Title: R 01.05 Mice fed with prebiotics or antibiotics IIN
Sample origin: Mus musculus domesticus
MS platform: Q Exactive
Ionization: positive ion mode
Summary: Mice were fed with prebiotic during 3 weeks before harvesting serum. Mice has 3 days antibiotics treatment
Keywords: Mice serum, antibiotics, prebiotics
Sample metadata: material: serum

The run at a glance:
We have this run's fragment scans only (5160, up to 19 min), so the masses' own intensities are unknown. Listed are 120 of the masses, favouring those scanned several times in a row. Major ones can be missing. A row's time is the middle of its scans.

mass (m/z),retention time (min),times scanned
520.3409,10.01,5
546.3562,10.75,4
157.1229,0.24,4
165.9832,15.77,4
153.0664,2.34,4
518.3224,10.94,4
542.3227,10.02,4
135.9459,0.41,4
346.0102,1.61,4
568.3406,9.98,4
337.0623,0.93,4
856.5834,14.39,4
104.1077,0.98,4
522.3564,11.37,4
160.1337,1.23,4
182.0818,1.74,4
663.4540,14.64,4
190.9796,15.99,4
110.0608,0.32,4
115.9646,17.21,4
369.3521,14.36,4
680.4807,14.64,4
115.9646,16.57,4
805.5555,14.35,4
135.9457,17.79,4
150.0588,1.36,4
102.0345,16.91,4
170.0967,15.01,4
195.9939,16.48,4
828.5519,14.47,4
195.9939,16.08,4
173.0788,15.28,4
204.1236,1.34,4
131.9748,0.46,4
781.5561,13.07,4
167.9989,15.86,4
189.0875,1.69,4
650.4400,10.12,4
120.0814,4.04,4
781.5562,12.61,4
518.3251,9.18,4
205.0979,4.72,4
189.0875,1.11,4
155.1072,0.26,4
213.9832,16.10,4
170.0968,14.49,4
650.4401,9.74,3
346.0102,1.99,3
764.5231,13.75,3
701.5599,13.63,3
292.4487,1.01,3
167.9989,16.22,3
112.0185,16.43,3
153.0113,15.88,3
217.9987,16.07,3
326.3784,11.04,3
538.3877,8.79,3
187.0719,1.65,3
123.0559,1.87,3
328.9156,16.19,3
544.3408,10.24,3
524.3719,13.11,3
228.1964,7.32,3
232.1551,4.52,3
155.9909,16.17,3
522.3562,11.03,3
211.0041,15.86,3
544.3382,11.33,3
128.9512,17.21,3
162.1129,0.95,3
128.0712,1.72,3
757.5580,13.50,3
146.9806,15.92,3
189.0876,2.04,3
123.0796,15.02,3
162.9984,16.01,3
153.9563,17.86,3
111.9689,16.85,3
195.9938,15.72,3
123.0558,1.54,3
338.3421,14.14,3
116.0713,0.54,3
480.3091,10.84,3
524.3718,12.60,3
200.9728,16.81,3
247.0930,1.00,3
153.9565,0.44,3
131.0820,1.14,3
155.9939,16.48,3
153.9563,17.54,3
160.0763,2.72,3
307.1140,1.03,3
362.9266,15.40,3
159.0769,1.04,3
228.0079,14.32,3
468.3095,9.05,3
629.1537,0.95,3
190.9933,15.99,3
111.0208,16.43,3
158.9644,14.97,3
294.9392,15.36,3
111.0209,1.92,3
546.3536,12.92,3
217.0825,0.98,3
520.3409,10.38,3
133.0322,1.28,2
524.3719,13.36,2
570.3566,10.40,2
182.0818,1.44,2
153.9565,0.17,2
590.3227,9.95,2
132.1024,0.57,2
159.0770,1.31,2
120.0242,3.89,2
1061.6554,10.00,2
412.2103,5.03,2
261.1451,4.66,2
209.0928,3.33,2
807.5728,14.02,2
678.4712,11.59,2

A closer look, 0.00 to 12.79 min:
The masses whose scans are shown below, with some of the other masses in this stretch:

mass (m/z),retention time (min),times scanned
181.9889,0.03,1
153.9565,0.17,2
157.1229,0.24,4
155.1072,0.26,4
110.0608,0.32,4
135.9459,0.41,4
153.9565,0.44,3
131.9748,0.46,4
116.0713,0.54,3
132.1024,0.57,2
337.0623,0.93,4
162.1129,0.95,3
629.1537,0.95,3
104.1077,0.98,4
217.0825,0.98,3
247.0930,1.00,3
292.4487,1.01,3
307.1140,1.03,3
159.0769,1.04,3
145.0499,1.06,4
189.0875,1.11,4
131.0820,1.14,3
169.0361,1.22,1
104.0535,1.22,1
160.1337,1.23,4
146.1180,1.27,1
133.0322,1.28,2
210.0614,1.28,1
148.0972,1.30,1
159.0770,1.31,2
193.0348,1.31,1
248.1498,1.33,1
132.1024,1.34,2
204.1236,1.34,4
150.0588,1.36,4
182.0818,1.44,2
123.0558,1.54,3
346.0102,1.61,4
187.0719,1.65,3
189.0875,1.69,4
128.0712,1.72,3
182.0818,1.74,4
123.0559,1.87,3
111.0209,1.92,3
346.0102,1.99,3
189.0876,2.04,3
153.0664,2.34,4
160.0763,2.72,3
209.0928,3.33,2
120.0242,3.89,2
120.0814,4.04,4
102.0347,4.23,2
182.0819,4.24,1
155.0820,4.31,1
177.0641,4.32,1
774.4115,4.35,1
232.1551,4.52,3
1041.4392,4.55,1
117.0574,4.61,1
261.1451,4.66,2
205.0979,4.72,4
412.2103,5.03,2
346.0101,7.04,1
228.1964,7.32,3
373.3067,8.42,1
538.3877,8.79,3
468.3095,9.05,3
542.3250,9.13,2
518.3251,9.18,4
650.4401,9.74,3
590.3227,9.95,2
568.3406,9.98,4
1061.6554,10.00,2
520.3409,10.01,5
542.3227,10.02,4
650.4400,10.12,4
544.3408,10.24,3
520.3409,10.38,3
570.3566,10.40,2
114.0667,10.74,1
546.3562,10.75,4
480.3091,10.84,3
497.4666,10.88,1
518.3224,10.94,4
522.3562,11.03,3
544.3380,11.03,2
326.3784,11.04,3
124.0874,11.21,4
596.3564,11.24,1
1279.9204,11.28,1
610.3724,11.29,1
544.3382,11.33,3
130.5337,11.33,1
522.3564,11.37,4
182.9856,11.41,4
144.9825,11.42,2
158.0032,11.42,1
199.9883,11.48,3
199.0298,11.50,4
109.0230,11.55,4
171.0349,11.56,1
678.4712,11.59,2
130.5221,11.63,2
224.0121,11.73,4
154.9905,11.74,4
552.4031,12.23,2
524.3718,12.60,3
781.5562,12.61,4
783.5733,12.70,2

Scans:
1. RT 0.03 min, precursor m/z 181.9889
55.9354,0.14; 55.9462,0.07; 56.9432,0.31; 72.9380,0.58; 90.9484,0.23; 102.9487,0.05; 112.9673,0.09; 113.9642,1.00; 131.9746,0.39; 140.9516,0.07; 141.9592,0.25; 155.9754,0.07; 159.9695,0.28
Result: Likely inorganic or metal-containing ion.

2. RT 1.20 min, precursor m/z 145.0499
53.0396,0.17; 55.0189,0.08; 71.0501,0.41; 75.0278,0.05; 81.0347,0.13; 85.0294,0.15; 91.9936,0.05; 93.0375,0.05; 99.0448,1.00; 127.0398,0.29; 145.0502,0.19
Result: Fragments: 99.0448 C5H7O2+, 71.0501 C4H7O+. Composition C6H9O4+; not identified further.

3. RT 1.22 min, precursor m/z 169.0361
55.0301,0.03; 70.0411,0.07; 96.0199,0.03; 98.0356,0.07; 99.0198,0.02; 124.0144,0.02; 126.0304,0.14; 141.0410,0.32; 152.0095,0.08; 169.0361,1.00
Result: Putatively Uric acid (C5H4N4O3, [M+H]+): O=c1[nH]c(=O)c2[nH]c(=O)[nH]c2[nH]1

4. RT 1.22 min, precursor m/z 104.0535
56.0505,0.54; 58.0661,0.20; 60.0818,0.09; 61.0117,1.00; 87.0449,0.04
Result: Composition C4H10NS+; not identified further. Possibly formed in the source.

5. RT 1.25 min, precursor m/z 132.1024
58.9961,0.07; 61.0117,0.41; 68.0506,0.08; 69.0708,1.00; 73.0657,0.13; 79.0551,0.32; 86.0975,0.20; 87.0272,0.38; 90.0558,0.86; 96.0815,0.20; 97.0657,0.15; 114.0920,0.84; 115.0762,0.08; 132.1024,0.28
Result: C6H14NO2+; most likely C6H13NO2 as [M+H]+. No structure assigned.
Ranked candidates for C6H13NO2 [M+H]+: Aminocaproic acid, NCCCCCC(=O)O 10% | 4-amino-2-hydroxyhexan-3-one, CCC(N)C(=O)C(C)O 3% | something else 87%

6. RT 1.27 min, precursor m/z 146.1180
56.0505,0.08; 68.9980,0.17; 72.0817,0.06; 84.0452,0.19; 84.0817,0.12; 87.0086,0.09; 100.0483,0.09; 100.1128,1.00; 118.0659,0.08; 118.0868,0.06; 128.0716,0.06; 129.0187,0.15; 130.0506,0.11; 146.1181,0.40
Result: Fragments: 118.0868 C5H12NO2+, 100.1128 C6H14N+, 84.0817 C5H10N+, 84.0452 C4H6NO+, 72.0817 C4H10N+, 56.0505 C3H6N+. Composition C7H16NO2+; not identified further. Likely class: Carboxylic acids and derivatives.

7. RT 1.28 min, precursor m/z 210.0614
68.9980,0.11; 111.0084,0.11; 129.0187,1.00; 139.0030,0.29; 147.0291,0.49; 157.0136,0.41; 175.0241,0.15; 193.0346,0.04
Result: Fragment formulas: 175.0241 C6H7O6+, 157.0136 C6H5O5+, 147.0291 C5H7O5+, 129.0187 C5H5O4+. Putatively Citric acid (C6H8O7, [M+NH4]+): C(C(=O)O)C(O)(CC(=O)O)C(=O)O. Compound class: Organic acids and derivatives / Carboxylic acids and derivatives.

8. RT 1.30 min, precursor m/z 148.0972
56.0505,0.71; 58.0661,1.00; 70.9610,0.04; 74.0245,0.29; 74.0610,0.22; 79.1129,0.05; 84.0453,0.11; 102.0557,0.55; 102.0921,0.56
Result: Composition C6H14NO3+; not identified further. Likely class: Carboxylic acids and derivatives.

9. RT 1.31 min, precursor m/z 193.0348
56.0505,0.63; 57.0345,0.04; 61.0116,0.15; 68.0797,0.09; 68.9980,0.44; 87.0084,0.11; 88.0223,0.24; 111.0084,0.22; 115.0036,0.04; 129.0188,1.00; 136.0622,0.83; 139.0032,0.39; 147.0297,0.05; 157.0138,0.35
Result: Appears at about the same time as scan 7, and together they fit one molecule, C6H8O7, as [M+NH4]+ there and [M+H]+ here. Peaks explained: 129.0188 C5H5O4+, 68.9980 C3HO2+. Likely Citric acid, O=C(O)CC(O)(CC(=O)O)C(=O)O (C6H8O7, [M+H]+). Likely class: Carboxylic acids and derivatives.
Ranked candidates for C6H8O7 [M+H]+: Citric acid, O=C(O)CC(O)(CC(=O)O)C(=O)O 72% | 2-[(3R)-3,5,5-trihydroxy-2-oxooxolan-3-yl]acetic acid, O=C(O)CC1(O)CC(O)(O)OC1=O 9% | 2-(dioxiran-3-ylmethyl)-2-hydroxybutanedioic acid, O=C(O)CC(O)(CC1OO1)C(=O)O 9% | something else 10%

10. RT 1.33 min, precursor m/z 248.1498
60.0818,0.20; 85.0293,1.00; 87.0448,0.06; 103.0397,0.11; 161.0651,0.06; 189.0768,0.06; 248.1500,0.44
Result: Assigned product ions: 103.0397 C4H7O3+, 85.0293 C4H5O2+, 60.0818 C3H10N+. acylcarnitine; CAR 4:0;O; C11H21NO5; [M+H]+. Only the carbons, unsaturation and extra oxygens of the chain are known.

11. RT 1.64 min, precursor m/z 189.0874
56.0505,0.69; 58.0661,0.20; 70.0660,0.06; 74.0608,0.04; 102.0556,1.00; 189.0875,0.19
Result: [M+H]+ of C7H12N2O4; best candidate, uncertain: 2-[3-(carboxymethyl)imidazolidin-1-yl]acetic acid, O=C(O)CN1CCN(CC(=O)O)C1.
Ranked candidates for C7H12N2O4 [M+H]+: 2-[3-(carboxymethyl)imidazolidin-1-yl]acetic acid, O=C(O)CN1CCN(CC(=O)O)C1 62% | something else 38%

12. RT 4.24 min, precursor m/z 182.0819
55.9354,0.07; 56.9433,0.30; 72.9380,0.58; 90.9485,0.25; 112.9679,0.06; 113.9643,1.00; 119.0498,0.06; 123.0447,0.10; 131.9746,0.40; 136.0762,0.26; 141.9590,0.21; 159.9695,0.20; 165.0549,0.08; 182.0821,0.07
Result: Assigned ions: 165.0549 C9H9O3+, 136.0762 C8H10NO+, 123.0447 C7H7O2+, 119.0498 C8H7O+. Composition C9H12NO3+; not identified further. Much of the strong signal is not assigned to this ion.

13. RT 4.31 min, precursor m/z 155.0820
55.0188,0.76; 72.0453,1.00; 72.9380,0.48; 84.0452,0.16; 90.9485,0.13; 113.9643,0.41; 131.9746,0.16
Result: Fragments: 84.0452 C4H6NO+, 72.0453 C3H6NO+, 55.0188 C3H3O+. Likely N-N--Methylenebisacrylamide, C=CC(=O)NCNC(=O)C=C (C7H10N2O2, [M+H]+).
Ranked candidates for C7H10N2O2 [M+H]+: N-N--Methylenebisacrylamide, C=CC(=O)NCNC(=O)C=C 85% | N-[[(Z)-prop-1-enyl]carbamoyl]prop-2-enamide, C=CC(=O)NC(=O)NC=CC 3% | something else 12%

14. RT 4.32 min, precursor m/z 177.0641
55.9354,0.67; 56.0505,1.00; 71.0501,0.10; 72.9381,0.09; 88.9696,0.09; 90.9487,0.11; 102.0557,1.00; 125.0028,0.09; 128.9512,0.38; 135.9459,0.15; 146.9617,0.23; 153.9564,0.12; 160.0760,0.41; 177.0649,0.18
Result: Appears at about the same time as scan 13, and the two masses fit one molecule, C7H10N2O2, as [M+H]+ there and [M+Na]+ here. Likely N-N--Methylenebisacrylamide, C=CC(=O)NCNC(=O)C=C (C7H10N2O2, [M+Na]+). Another ion of the same compound would help confirm this.

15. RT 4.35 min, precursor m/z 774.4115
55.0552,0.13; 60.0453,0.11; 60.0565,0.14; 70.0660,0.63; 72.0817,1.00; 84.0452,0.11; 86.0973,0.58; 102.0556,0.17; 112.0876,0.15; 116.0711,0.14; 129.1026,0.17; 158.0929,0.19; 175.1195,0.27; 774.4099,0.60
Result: By mass alone: 158.0929 C6H12N3O2+, 102.0556 C4H8NO2+, 86.0973 C5H12N+, 72.0817 C4H10N+, 70.0660 C4H8N+.

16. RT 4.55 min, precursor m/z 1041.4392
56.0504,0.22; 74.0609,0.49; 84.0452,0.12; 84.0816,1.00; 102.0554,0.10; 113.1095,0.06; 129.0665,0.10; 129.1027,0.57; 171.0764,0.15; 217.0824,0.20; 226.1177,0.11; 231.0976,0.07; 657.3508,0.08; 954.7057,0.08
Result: By mass alone: 129.0665 C5H9N2O2+, 84.0816 C5H10N+, 84.0452 C4H6NO+, 74.0609 C3H8NO+, 56.0504 C3H6N+.

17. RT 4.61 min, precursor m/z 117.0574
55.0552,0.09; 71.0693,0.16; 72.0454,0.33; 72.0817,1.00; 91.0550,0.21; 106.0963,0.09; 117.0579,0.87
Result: By mass alone: 55.0552 C4H7+.

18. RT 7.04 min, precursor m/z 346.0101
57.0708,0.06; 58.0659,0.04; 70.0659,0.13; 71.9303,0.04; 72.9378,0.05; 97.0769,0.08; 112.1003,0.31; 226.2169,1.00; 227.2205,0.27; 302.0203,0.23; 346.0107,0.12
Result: By mass alone: 97.0769 C5H9N2+, 70.0659 C4H8N+, 57.0708 C4H9+.

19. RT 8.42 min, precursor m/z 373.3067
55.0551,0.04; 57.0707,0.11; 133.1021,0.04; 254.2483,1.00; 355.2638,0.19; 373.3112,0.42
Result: Assigned ions: 254.2483 C16H32NO+, 133.1021 C10H13+, 57.0707 C4H9+, 55.0551 C4H7+. Tentatively CCCCCCCCCCCCCC(=O)NCCN(CCO)CC(=O)O or a related isomer (C20H40N2O4, [M+H]+).

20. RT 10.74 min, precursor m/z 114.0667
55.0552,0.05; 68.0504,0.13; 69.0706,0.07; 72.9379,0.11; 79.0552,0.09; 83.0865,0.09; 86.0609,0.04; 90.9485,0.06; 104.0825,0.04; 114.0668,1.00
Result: Composition C4H8N3O+; not identified further.

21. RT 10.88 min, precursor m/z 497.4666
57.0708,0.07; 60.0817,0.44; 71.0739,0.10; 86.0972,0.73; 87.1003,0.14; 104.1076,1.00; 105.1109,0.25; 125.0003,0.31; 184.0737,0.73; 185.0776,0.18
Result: By mass alone: 104.1076 C5H14NO+, 86.0972 C5H12N+, 60.0817 C3H10N+, 57.0708 C4H9+.

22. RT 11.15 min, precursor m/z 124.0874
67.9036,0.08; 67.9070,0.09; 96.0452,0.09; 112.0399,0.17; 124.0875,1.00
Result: Tentative composition C6H10N3+. A better scan would help confirm this.

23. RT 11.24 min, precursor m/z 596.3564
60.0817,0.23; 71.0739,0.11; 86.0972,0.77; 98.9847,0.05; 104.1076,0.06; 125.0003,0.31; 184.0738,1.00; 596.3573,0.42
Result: Probably PC 20:1;O2, C28H54NO10P, as [M+H]+.

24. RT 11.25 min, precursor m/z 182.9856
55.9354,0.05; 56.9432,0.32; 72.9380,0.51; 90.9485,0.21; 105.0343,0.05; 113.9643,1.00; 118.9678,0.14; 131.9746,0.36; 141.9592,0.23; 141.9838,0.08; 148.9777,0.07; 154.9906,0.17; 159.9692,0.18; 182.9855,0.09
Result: Likely inorganic or metal-containing ion.

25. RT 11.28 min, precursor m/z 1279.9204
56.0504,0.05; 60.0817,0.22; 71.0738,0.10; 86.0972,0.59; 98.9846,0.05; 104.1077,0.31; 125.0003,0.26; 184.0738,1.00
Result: By mass alone: 104.1077 C5H14NO+, 86.0972 C5H12N+, 60.0817 C3H10N+.

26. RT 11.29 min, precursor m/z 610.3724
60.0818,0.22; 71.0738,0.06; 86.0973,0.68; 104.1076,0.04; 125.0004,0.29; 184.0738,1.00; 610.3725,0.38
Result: Tentatively the lipid PC 21:1;O2 (C29H56NO10P, [M+H]+).

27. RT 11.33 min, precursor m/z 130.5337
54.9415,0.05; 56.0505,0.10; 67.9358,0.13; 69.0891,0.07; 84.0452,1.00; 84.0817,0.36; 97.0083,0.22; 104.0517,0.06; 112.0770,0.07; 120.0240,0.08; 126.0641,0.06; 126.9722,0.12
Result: No confident match or formula.

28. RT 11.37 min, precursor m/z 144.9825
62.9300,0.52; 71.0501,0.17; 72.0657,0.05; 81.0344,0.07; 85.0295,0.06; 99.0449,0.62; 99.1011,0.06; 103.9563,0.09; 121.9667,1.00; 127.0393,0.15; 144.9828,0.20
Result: Likely inorganic or metal-containing ion. A better scan would help confirm this.

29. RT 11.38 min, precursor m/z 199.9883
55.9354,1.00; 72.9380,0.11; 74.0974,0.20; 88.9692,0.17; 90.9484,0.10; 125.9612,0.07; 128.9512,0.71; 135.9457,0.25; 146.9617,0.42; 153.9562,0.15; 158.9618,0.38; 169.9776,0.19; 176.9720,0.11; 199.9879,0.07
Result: Likely inorganic or metal-containing ion.

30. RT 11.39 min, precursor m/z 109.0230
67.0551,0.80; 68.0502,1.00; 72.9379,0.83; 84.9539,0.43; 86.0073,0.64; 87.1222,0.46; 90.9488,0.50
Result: Likely inorganic or metal-containing ion. A better scan would help confirm this.

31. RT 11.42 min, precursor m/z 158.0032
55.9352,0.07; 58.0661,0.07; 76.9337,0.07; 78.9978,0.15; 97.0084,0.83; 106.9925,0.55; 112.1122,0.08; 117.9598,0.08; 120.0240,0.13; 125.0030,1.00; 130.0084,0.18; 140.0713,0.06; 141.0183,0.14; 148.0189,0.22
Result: Neutral losses: CO to 130.0084.

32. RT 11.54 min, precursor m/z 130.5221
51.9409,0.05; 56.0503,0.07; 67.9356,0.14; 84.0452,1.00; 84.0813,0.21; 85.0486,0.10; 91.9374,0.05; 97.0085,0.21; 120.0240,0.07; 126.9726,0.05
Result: Unknown.

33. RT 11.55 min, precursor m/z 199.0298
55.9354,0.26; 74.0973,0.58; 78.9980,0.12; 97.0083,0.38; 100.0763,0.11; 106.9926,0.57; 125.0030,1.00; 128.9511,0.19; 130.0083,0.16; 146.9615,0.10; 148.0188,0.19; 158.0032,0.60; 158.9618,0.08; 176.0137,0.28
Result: Not annotated.

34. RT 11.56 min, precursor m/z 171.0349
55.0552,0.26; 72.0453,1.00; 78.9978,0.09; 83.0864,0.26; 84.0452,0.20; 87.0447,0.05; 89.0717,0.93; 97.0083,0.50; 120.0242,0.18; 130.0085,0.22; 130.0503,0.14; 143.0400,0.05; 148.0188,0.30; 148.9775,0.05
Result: By mass alone: 84.0452 C4H6NO+, 55.0552 C4H7+.

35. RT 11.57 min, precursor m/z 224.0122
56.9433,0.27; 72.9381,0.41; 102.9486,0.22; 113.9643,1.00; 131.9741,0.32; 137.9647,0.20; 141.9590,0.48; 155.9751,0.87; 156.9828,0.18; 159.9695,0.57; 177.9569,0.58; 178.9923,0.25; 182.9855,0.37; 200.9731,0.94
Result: Likely inorganic or metal-containing ion.

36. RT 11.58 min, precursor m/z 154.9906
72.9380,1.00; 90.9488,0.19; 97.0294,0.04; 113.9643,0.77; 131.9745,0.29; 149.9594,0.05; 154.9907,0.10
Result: Likely inorganic or metal-containing ion.

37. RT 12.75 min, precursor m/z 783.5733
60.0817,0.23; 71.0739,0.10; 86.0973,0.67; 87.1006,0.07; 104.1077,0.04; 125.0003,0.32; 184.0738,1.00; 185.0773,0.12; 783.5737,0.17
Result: Tentative composition C42H82NNaO8P+. The selected precursor is its M+1 isotope peak.

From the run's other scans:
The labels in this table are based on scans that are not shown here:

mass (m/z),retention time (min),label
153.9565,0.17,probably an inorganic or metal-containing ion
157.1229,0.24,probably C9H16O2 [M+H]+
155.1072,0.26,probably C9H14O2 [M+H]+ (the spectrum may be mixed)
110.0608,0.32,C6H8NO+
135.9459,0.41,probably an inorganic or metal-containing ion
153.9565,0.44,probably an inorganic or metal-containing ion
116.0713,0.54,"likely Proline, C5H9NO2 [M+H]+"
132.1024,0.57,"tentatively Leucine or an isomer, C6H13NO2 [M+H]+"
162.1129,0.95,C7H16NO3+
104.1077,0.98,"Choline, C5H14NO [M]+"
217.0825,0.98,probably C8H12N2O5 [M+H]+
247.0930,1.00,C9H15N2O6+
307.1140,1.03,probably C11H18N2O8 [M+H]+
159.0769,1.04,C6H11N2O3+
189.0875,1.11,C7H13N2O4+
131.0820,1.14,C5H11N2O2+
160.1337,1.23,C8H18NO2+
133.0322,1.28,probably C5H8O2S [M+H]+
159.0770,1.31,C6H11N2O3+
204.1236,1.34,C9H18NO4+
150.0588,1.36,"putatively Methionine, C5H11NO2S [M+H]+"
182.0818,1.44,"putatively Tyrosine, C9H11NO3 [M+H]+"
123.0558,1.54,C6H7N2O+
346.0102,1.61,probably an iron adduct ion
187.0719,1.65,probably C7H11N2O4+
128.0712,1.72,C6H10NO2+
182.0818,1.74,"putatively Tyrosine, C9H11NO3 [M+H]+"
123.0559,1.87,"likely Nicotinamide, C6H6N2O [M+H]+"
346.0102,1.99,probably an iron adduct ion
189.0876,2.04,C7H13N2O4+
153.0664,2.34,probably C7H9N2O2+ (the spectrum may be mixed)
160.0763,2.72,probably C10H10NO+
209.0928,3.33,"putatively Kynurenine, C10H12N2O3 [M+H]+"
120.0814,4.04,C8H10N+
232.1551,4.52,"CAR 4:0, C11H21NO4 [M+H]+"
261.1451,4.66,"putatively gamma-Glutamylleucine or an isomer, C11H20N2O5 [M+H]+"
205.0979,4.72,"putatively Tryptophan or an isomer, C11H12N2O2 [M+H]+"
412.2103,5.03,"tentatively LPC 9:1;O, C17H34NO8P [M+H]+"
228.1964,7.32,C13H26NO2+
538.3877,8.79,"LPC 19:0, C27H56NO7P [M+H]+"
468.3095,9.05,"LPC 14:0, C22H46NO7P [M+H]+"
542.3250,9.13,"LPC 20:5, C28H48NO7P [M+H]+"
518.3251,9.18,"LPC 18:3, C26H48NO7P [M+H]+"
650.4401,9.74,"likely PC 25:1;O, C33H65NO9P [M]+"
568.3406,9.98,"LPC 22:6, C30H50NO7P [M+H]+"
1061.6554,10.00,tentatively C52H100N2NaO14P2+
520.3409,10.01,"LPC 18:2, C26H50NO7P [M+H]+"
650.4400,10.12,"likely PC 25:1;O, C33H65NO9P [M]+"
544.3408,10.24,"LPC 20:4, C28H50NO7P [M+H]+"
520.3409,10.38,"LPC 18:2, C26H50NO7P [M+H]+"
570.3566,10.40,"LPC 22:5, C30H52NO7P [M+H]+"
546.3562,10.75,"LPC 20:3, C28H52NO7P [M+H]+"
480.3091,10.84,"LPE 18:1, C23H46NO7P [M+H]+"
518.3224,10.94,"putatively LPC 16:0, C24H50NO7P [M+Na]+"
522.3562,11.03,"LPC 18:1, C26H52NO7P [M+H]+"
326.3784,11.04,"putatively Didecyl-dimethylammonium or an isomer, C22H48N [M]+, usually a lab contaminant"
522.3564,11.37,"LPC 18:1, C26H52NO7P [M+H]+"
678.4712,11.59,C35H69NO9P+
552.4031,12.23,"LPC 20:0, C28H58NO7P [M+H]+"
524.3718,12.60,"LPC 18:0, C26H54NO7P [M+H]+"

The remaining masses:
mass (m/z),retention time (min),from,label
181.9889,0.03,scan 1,probably an inorganic or metal-containing ion
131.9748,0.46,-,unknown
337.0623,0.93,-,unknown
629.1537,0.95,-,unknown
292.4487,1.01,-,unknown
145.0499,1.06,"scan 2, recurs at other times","C6H9O4+ (perhaps background, or a peak's tail)"
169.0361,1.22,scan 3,"putatively Uric acid, C5H4N4O3 [M+H]+"
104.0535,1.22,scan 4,C4H10NS+
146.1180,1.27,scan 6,C7H16NO2+
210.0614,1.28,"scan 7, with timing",probably [M+NH4]+ of the molecule that gives 193.0348 (likely Citric acid)
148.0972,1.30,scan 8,C6H14NO3+
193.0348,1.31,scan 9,"likely Citric acid, C6H8O7 [M+H]+"
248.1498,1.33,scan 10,"CAR 4:0;O, C11H21NO5 [M+H]+"
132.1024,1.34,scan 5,probably C6H13NO2 [M+H]+
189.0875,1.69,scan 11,"tentatively 2-[3-(carboxymethyl)imidazolidin-1-yl]acetic acid, C7H12N2O4 [M+H]+"
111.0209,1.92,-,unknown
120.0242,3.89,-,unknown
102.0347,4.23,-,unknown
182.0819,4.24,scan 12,probably C9H12NO3+ (the spectrum may be mixed)
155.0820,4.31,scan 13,"likely N-N--Methylenebisacrylamide, C7H10N2O2 [M+H]+"
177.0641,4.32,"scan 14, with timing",probably [M+Na]+ of the molecule that gives 155.0820 (likely N-N--Methylenebisacrylamide)
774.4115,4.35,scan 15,unknown
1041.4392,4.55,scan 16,unknown
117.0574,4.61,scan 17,unknown
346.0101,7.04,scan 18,unknown
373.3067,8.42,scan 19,"tentatively CCCCCCCCCCCCCC(=O)NCCN(CCO)CC(=O)O or an isomer, C20H40N2O4 [M+H]+, usually a lab contaminant"
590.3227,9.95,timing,probably [M+Na]+ of the molecule that gives 568.3406 (LPC 22:6)
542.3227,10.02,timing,probably [M+Na]+ of the molecule that gives 520.3409 (LPC 18:2)
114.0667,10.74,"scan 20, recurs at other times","probably C4H8N3O+ (perhaps background, or a peak's tail)"
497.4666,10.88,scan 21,unknown
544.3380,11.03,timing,probably [M+Na]+ of the molecule that gives 522.3562 (LPC 18:1)
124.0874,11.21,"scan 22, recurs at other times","tentatively C6H10N3+ (perhaps background, or a peak's tail)"
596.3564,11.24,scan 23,"likely PC 20:1;O2, C28H54NO10P [M+H]+"
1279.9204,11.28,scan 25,unknown
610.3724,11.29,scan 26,"tentatively PC 21:1;O2, C29H56NO10P [M+H]+"
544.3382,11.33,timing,probably [M+Na]+ of the molecule that gives 522.3564 (LPC 18:1)
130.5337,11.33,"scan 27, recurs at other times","unknown (perhaps background, or a peak's tail)"
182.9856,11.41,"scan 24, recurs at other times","probably an inorganic or metal-containing ion (perhaps background, or a peak's tail)"
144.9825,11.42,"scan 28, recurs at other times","probably an inorganic or metal-containing ion (perhaps background, or a peak's tail)"
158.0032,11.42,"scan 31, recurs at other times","unknown (perhaps background, or a peak's tail)"
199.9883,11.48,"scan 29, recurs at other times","probably an inorganic or metal-containing ion (perhaps background, or a peak's tail)"
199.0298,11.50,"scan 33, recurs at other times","unknown (perhaps background, or a peak's tail)"
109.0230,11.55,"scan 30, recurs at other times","probably an inorganic or metal-containing ion (perhaps background, or a peak's tail)"
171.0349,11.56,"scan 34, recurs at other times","unknown (perhaps background, or a peak's tail)"
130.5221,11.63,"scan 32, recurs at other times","unknown (perhaps background, or a peak's tail)"
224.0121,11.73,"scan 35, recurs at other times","probably an inorganic or metal-containing ion (perhaps background, or a peak's tail)"
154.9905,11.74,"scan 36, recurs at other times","probably an inorganic or metal-containing ion (perhaps background, or a peak's tail)"
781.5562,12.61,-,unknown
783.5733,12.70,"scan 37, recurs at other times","perhaps an isotope peak of C42H82NNaO8P+ (perhaps background, or a peak's tail)"

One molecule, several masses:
- At 1.31 min, 2 masses probably come from one molecule, likely Citric acid (C6H8O7): 193.0348 [M+H]+ and 210.0614 [M+NH4]+.
- At 4.31 min, 2 masses probably come from one molecule, likely N-N--Methylenebisacrylamide (C7H10N2O2): 155.0820 [M+H]+ and 177.0641 [M+Na]+.
- At 9.98 min, 2 masses probably come from one molecule, LPC 22:6 (C30H50NO7P): 568.3406 [M+H]+ and 590.3227 [M+Na]+.
- At 10.01 min, 2 masses probably come from one molecule, LPC 18:2 (C26H50NO7P): 520.3409 [M+H]+ and 542.3227 [M+Na]+.
- At 11.03 min, 2 masses probably come from one molecule, LPC 18:1 (C26H52NO7P): 522.3562 [M+H]+ and 544.3380 [M+Na]+.
- At 11.37 min, 2 masses probably come from one molecule, LPC 18:1 (C26H52NO7P): 522.3564 [M+H]+ and 544.3382 [M+Na]+.